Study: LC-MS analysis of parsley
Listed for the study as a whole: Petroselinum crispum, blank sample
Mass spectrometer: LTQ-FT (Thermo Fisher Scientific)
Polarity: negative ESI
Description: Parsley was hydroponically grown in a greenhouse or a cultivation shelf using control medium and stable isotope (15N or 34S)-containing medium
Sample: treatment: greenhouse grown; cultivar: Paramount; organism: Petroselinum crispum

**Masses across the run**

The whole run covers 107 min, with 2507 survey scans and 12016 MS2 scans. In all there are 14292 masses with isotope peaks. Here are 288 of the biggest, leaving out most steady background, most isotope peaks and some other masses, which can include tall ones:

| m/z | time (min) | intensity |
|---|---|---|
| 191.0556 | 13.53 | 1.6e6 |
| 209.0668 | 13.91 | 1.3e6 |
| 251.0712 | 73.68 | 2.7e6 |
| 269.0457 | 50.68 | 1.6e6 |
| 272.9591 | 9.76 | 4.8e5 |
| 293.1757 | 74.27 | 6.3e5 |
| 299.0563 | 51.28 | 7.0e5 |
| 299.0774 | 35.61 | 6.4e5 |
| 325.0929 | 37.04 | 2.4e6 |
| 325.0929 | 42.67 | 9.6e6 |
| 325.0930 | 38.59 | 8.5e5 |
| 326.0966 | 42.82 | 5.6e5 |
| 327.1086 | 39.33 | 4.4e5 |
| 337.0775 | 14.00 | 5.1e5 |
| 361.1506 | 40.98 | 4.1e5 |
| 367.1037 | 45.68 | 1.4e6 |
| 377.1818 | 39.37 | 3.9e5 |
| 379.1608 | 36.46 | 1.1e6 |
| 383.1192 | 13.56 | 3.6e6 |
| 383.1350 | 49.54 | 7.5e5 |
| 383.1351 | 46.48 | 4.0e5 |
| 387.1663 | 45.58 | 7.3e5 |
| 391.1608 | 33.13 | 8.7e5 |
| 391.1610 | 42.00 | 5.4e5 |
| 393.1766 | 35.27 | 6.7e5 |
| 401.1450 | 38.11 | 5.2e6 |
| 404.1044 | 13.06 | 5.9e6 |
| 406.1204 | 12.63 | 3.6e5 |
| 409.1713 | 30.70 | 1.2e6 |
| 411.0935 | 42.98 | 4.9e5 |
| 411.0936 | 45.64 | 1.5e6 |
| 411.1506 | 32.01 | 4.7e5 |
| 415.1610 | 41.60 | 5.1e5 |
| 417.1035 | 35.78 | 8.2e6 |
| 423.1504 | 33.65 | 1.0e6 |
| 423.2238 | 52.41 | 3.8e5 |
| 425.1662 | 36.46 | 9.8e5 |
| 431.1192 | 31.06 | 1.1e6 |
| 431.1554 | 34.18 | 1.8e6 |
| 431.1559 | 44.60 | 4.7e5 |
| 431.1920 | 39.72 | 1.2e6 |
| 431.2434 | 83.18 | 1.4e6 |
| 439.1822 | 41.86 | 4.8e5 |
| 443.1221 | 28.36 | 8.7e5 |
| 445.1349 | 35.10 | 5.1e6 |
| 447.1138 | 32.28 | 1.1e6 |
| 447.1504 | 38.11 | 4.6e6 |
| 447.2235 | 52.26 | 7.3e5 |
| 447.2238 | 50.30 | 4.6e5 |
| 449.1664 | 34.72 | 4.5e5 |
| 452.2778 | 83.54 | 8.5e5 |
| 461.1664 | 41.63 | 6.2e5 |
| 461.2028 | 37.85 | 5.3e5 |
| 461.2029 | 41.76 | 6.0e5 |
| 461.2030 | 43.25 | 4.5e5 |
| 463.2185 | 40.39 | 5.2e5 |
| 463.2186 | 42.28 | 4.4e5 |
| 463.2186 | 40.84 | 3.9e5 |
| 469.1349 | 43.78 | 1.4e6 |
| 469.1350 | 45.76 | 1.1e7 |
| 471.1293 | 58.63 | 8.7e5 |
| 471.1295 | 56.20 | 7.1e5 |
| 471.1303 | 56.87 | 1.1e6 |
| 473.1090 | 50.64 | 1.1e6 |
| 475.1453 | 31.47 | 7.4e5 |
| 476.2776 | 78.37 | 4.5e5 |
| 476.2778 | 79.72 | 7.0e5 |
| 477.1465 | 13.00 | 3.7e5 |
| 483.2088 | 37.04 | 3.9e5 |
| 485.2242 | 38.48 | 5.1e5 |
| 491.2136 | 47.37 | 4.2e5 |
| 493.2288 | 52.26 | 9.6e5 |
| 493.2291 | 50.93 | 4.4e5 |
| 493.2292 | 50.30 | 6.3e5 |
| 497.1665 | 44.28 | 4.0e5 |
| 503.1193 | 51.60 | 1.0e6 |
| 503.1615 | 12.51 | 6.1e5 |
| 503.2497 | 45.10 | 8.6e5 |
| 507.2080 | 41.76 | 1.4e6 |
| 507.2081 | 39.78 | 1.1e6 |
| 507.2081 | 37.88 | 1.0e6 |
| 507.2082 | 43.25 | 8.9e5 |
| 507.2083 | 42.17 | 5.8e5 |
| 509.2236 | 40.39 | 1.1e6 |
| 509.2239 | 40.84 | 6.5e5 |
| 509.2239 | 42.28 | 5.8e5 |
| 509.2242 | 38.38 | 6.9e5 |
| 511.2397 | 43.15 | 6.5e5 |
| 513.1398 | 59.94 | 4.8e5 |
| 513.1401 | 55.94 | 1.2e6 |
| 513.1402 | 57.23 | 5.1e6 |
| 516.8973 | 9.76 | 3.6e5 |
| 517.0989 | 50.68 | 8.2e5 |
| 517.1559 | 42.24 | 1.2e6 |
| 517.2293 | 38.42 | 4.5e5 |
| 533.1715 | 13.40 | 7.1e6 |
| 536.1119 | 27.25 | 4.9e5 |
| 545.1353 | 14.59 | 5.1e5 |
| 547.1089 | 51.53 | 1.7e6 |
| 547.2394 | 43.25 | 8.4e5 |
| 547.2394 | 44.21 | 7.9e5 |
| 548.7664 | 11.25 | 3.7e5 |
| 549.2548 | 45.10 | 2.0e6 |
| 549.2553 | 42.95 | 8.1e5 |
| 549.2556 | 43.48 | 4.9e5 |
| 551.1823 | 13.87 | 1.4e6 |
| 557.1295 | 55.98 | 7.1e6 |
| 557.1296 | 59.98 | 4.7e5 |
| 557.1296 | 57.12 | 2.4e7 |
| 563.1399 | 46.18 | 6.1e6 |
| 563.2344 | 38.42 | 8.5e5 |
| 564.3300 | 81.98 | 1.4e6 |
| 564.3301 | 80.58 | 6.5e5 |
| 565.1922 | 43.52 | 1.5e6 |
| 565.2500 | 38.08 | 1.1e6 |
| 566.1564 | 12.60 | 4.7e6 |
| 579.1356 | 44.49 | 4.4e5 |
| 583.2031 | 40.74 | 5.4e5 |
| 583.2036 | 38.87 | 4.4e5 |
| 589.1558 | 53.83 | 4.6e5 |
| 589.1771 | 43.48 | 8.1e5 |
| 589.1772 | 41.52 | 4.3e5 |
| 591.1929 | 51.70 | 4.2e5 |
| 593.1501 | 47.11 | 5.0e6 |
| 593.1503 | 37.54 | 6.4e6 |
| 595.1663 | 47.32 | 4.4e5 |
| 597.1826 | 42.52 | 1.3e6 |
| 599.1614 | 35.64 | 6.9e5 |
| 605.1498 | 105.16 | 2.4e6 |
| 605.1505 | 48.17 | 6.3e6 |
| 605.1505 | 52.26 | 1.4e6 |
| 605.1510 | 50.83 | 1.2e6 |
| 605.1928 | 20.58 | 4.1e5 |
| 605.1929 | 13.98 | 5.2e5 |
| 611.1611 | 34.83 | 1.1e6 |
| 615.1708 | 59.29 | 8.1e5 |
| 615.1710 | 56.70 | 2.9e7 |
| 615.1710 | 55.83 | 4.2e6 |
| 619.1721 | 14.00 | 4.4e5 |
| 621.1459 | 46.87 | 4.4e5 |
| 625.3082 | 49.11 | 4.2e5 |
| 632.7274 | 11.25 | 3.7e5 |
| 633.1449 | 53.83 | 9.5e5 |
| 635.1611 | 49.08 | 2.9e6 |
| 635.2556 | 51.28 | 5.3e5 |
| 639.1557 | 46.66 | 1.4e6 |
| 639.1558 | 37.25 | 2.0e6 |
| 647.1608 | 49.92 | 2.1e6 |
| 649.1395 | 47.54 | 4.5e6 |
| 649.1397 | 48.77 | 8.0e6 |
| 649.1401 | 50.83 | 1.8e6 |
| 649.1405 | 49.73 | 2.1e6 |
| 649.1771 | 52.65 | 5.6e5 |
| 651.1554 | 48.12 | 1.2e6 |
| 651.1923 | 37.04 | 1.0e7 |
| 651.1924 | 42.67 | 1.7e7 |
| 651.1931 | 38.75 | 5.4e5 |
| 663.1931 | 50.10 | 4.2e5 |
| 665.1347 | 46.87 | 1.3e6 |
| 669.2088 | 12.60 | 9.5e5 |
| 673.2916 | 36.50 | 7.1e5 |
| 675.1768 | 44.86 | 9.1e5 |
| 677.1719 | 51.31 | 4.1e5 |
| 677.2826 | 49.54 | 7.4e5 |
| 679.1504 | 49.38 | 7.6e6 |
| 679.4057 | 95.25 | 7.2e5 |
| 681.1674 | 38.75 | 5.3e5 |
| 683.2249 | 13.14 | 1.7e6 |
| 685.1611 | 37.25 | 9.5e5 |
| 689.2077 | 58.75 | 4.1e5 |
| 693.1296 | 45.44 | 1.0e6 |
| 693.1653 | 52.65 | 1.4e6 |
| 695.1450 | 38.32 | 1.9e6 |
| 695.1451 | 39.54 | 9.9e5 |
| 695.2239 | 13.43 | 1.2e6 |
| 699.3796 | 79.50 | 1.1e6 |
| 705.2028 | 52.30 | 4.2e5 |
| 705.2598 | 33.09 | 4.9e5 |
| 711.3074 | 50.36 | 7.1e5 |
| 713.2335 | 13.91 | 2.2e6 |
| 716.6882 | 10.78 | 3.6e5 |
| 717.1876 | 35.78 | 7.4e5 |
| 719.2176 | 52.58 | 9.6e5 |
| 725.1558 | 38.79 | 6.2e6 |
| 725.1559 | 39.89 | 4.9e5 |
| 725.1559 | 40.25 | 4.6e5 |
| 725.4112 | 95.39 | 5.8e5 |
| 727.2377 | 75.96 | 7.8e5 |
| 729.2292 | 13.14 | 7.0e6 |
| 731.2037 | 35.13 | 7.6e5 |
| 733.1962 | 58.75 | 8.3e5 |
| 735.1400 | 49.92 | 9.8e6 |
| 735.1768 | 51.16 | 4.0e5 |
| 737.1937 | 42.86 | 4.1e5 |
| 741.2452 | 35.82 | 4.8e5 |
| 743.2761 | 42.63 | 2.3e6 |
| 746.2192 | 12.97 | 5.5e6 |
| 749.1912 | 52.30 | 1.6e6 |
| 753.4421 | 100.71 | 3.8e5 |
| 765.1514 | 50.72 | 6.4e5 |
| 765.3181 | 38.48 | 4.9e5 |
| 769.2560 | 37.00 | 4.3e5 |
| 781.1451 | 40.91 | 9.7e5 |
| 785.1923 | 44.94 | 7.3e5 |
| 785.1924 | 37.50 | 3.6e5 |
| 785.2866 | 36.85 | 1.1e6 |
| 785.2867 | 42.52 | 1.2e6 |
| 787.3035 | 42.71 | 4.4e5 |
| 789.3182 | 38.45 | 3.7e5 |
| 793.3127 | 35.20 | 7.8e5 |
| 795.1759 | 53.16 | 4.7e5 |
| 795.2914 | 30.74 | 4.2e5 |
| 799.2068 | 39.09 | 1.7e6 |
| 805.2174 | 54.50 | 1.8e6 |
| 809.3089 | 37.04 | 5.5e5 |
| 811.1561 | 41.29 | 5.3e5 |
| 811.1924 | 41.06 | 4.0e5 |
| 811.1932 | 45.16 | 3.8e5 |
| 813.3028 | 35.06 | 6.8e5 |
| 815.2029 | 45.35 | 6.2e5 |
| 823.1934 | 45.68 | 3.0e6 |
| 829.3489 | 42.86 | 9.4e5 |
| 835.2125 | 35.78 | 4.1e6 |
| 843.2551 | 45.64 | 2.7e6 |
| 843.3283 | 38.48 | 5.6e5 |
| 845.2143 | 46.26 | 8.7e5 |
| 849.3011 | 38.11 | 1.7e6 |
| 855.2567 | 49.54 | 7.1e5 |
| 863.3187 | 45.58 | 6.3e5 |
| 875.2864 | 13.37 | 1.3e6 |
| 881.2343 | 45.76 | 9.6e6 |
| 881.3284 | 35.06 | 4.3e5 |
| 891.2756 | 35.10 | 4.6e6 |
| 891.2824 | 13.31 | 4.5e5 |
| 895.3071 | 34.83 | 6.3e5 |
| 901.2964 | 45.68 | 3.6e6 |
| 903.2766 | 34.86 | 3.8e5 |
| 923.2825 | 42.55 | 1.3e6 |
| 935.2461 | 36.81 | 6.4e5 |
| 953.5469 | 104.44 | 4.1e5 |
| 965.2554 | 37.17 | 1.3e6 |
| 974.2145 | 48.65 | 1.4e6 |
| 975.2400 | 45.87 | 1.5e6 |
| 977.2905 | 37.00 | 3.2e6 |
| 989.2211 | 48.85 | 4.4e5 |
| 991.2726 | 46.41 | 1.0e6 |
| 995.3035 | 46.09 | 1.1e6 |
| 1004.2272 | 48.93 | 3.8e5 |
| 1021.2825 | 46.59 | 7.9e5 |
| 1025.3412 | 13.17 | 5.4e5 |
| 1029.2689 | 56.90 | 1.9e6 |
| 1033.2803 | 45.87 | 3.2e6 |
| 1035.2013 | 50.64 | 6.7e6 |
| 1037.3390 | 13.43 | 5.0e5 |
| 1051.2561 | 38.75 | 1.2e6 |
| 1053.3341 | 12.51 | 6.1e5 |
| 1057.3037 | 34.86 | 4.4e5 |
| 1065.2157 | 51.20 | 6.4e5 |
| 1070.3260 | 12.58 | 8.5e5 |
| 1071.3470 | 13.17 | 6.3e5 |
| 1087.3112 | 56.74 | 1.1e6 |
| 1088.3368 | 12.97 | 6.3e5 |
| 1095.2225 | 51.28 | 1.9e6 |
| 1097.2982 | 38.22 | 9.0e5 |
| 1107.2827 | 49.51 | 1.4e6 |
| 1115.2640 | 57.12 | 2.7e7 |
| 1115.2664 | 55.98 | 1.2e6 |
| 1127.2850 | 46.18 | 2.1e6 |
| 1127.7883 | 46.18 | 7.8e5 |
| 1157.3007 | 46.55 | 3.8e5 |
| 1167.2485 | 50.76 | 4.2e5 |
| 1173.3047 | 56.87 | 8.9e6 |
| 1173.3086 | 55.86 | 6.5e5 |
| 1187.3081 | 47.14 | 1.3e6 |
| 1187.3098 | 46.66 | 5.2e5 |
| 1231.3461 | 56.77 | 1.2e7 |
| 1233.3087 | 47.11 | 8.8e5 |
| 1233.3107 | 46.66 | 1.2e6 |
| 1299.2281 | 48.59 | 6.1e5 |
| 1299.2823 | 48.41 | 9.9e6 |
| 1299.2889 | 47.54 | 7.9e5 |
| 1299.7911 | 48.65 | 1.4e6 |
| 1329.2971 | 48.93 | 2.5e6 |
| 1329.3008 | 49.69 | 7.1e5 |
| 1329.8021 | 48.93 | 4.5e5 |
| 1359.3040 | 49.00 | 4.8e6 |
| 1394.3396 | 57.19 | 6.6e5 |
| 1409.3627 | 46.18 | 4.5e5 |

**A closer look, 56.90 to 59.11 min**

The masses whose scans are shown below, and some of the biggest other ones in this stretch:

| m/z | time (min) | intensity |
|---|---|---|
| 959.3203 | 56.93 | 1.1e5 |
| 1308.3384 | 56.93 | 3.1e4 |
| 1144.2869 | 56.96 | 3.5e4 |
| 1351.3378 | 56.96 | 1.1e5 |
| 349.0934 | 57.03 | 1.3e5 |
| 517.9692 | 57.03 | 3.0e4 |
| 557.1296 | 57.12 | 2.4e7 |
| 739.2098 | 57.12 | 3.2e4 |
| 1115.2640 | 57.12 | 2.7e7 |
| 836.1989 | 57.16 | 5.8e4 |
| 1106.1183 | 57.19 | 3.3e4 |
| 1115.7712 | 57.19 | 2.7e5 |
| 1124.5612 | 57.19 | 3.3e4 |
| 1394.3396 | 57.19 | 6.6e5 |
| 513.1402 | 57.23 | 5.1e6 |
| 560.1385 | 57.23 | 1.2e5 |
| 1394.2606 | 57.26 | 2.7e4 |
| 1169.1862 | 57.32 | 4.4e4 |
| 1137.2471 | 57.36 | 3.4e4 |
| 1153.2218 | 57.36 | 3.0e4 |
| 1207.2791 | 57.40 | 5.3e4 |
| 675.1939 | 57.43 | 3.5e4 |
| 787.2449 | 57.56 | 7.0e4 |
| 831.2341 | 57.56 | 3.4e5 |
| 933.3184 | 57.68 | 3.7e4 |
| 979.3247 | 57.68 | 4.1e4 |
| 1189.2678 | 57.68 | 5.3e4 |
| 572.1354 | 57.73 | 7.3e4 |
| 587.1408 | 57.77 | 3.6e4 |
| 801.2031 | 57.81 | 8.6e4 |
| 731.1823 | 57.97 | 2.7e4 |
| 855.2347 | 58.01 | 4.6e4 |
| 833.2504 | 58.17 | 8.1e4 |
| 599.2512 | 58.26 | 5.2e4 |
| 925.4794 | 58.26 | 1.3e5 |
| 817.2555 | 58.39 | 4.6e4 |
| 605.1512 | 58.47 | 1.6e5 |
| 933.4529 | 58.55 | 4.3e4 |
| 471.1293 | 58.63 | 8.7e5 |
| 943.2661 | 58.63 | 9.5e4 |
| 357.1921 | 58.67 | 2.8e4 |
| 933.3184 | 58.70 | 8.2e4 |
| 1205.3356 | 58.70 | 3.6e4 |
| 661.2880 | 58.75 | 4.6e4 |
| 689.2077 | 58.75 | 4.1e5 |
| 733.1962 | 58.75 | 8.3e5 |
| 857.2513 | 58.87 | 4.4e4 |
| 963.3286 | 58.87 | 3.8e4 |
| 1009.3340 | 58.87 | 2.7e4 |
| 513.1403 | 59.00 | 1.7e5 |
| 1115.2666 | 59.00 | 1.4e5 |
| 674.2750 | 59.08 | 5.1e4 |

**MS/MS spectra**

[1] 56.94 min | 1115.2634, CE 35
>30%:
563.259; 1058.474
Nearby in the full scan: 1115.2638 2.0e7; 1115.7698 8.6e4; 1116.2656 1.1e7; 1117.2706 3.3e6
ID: Ion formula probably C54H51O26-. This scan alone may not settle the call. Some main peaks are unassigned, so the spectrum may be mixed.

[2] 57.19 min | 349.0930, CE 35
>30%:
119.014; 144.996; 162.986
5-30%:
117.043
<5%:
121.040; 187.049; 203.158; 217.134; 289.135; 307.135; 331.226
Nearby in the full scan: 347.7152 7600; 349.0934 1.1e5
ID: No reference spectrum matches. Formula candidates: C18H21O3S2-, score 0.41.

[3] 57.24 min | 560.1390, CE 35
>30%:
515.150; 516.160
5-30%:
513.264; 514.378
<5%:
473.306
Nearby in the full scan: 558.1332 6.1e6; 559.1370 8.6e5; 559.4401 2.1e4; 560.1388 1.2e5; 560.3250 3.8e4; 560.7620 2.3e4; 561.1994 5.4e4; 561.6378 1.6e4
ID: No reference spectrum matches. Formula candidates: C30H28NO6P2-, score 0.13. The spectrum may be mixed.

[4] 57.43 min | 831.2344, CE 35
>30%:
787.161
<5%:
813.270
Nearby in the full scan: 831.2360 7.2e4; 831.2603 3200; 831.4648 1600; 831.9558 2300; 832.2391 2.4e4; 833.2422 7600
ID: Ion formula probably C39H43O20-. This scan alone may not settle the call. Some main peaks are unassigned, so the spectrum may be mixed.

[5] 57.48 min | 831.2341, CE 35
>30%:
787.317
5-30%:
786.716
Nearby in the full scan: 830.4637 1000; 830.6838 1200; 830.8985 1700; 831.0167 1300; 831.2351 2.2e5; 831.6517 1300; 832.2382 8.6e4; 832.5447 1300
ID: Ion formula probably C39H43O20-. This scan alone may not settle the call. Some main peaks are unassigned, so the spectrum may be mixed.

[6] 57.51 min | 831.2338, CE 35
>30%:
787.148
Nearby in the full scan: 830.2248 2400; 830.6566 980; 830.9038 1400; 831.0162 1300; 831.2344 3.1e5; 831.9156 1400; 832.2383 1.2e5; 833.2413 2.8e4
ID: Ion formula probably C39H43O20-. This scan alone may not settle the call. Some main peaks are unassigned, so the spectrum may be mixed.

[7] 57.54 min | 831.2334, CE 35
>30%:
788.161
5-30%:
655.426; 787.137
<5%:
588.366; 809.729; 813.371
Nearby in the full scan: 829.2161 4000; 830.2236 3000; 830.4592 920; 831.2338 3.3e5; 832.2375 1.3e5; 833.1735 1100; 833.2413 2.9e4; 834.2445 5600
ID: Ion formula probably C39H43O20-. This scan alone may not settle the call. Some main peaks are unassigned, so the spectrum may be mixed.

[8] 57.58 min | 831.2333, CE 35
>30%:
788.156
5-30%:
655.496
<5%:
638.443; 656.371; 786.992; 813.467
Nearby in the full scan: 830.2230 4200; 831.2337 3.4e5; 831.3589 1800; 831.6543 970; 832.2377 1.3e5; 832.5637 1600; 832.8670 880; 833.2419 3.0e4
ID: Ion formula probably C39H43O20-. This scan alone may not settle the call. Some main peaks are unassigned, so the spectrum may be mixed.

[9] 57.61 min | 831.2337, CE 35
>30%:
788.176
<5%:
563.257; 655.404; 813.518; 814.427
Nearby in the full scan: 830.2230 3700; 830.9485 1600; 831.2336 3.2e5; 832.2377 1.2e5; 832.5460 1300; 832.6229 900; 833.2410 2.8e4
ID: Ion formula probably C39H43O20-. This scan alone may not settle the call.

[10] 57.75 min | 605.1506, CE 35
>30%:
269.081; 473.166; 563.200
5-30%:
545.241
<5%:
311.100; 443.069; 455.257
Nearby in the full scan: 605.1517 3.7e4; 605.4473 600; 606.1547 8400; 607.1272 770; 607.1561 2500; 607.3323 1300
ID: Ion formula probably C28H29O15-. This scan alone may not settle the call. Some main peaks are unassigned, so the spectrum may be mixed.

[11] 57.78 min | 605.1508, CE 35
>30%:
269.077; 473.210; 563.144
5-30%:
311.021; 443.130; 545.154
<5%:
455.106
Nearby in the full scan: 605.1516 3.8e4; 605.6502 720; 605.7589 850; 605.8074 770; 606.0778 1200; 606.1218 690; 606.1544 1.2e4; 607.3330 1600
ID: Ion formula probably C28H29O15-. Some main peaks are unassigned, so the spectrum may be mixed.

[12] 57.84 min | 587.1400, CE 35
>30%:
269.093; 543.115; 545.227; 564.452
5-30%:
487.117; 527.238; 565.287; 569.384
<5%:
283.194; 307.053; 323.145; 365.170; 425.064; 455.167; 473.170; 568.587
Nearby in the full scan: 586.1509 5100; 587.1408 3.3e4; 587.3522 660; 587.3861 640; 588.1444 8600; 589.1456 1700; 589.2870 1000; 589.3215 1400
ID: Ion formula probably C28H27O14-. Another ion of the same compound would help confirm this. Some main peaks are unassigned, so the spectrum may be mixed.

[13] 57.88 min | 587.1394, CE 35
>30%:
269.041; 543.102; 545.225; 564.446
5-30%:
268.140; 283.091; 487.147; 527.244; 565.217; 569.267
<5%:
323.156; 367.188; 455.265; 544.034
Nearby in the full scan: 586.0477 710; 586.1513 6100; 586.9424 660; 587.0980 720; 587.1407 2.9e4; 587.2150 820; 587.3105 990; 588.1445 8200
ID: Ion formula probably C28H27O14-. Another ion of the same compound would help confirm this. Some main peaks are unassigned, so the spectrum may be mixed.

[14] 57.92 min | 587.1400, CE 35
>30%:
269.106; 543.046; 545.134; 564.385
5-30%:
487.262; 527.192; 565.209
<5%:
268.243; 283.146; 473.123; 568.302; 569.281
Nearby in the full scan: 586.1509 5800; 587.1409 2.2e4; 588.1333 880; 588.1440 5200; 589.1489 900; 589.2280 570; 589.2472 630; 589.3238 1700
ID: Ion formula probably C28H27O14-. Another ion of the same compound would help confirm this. Some main peaks are unassigned, so the spectrum may be mixed.

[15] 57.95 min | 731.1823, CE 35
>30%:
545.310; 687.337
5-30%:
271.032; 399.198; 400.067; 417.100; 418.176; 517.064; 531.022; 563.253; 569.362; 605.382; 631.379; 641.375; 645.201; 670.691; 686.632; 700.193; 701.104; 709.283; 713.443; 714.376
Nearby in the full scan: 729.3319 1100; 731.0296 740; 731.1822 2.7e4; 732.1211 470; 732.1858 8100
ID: Ion formula probably C34H35O18-. Some main peaks are unassigned, so the spectrum may be mixed.

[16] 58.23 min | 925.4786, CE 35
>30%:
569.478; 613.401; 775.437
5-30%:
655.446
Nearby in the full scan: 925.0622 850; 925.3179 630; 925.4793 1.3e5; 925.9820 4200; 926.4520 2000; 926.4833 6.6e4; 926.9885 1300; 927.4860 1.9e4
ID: Ion formula probably C47H73O18-.
Structure candidates for C47H74O18 [M-H]-, most likely first:
  CC1(C)CCC2(C(=O)O)CCC3(C)C(=CCC4C5(C)CCC(OC6OC(C(=O)O)C(OC7OC(CO)C(O)C7O)C(OC7OC(CO)C(O)C(O)C7O)C6O)C(C)(C)C5CCC43C)C2C1: 0.22
  CC1(C)CCC2(C(=O)O)CCC3(C)C(=CCC4C5(C)CCC(OC6OC(C(=O)O)C(O)C(OC7OCC(O)C(O)C7O)C6OC6OC(CO)C(O)C(O)C6O)C(C)(C)C5CCC43C)C2C1: 0.08
  Tarasaponin I, CC1(C)CCC2(C(=O)O)CCC3(C)C(=CCC4C5(C)CCC(OC6OC(C(=O)O)C(OC7OCC(O)C(O)C7O)C(OC7OC(CO)C(O)C(O)C7O)C6O)C(C)(C)C5CCC43C)C2C1: 0.05
  Durupcoside A, CC1(C)CCC2(C(=O)O)CCC3(C)C(=CCC4C5(C)CCC(OC6OC(C(=O)O)C(OC7OC(CO)C(O)C7O)C(O)C6OC6OC(CO)C(O)C(O)C6O)C(C)(C)C5CCC43C)C2C1: 0.04
  none of these: 0.61
Peak formulas, by exact mass:
  569.478 C34H65O6-
  775.437 C35H67O18-

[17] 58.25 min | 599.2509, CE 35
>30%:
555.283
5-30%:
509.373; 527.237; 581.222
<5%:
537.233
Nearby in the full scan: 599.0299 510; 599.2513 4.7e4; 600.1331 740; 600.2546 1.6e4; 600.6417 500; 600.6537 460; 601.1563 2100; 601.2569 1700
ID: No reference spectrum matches. Formula candidates: C39H36FN2OS-, score 0.29.

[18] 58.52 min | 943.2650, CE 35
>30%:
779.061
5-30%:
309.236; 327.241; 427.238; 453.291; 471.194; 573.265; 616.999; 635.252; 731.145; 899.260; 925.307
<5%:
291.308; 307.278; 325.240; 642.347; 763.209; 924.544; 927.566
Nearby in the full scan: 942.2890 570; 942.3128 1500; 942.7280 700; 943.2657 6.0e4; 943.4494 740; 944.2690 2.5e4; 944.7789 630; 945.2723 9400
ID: Ion formula probably C48H47O20-. This scan alone may not settle the call. Some main peaks are unassigned, so the spectrum may be mixed.

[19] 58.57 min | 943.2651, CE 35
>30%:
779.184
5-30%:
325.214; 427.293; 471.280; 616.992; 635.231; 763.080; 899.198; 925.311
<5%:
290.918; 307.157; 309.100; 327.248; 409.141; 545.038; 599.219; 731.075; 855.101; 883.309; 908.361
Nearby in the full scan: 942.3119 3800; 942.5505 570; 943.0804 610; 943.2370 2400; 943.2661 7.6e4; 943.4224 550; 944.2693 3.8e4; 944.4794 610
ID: Ion formula probably C48H47O20-. This scan alone may not settle the call.
Peak formulas, by exact mass:
  635.231 C38H35O9-
  763.080 C35H23O20-
  779.184 C38H35O18-

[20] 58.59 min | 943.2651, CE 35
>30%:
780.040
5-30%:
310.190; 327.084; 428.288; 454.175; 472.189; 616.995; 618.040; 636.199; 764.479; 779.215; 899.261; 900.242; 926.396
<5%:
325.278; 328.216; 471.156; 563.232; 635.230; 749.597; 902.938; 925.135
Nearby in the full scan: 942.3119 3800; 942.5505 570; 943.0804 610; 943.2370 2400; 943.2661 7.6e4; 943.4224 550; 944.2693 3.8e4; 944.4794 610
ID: Ion formula probably C48H47O20-. This scan alone may not settle the call. Some main peaks are unassigned, so the spectrum may be mixed.

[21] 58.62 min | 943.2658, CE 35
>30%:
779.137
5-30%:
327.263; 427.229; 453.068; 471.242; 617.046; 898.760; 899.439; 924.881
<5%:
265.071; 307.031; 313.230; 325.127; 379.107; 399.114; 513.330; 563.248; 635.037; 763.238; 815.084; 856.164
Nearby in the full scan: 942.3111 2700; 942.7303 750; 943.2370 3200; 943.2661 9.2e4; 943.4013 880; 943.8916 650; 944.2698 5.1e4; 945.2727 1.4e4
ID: Ion formula probably C48H47O20-. This scan alone may not settle the call. Some main peaks are unassigned, so the spectrum may be mixed.

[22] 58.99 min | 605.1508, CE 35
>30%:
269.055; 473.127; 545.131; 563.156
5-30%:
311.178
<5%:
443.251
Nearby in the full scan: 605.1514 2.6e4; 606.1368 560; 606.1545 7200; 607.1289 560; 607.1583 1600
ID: Ion formula probably C28H29O15-. This scan alone may not settle the call. Some main peaks are unassigned, so the spectrum may be mixed.

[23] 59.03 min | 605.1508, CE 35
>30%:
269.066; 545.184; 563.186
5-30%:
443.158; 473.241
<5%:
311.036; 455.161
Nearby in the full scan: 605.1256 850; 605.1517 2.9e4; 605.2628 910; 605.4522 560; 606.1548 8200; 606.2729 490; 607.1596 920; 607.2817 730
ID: Composition C28H29O15-; not identified further. This scan alone may not settle the call. Some main peaks are unassigned, so the spectrum may be mixed.

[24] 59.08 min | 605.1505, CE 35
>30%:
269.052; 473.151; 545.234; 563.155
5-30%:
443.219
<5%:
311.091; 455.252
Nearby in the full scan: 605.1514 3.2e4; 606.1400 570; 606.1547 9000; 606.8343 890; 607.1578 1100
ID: Ion formula probably C28H29O15-. This scan alone may not settle the call. Some main peaks are unassigned, so the spectrum may be mixed.

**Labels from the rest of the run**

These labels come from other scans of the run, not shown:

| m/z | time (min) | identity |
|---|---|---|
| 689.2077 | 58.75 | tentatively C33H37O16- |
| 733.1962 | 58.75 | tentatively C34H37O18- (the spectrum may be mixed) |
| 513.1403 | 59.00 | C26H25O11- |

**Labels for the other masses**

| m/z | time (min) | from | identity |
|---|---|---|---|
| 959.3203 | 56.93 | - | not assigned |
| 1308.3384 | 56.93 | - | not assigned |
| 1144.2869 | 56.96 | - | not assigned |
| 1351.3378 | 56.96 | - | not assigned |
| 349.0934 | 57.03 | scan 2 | not assigned |
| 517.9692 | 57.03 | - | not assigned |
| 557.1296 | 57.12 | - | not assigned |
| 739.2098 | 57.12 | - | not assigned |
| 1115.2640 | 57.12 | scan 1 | tentatively C54H51O26- (the spectrum may be mixed) |
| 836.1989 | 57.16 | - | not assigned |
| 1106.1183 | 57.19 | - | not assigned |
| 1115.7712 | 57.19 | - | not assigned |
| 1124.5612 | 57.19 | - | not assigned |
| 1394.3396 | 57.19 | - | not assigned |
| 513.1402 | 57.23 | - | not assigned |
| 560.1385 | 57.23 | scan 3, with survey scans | probably an isotope peak of 557.1296 |
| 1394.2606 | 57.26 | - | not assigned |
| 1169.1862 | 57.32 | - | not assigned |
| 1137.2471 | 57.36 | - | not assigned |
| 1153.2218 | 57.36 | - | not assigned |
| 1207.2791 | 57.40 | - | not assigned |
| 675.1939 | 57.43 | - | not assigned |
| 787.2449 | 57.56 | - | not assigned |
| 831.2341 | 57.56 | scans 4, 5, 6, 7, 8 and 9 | tentatively C39H43O20- (the spectrum may be mixed) |
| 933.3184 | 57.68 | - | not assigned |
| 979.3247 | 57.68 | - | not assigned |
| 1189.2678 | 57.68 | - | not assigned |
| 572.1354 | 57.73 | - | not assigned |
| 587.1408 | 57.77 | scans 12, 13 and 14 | tentatively C28H27O14- (the spectrum may be mixed) |
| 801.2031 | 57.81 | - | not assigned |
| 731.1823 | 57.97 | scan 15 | tentatively C34H35O18- (the spectrum may be mixed) |
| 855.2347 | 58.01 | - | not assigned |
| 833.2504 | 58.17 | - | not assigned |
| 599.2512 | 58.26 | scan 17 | not assigned |
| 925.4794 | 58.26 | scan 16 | tentatively C47H73O18- |
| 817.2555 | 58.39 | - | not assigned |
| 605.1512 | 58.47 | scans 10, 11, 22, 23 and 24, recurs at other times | tentatively C28H29O15- (the spectrum may be mixed) (perhaps background, or a peak's tail) |
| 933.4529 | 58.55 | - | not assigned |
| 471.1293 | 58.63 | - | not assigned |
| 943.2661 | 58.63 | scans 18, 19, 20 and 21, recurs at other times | tentatively C48H47O20- (the spectrum may be mixed) (perhaps background, or a peak's tail) |
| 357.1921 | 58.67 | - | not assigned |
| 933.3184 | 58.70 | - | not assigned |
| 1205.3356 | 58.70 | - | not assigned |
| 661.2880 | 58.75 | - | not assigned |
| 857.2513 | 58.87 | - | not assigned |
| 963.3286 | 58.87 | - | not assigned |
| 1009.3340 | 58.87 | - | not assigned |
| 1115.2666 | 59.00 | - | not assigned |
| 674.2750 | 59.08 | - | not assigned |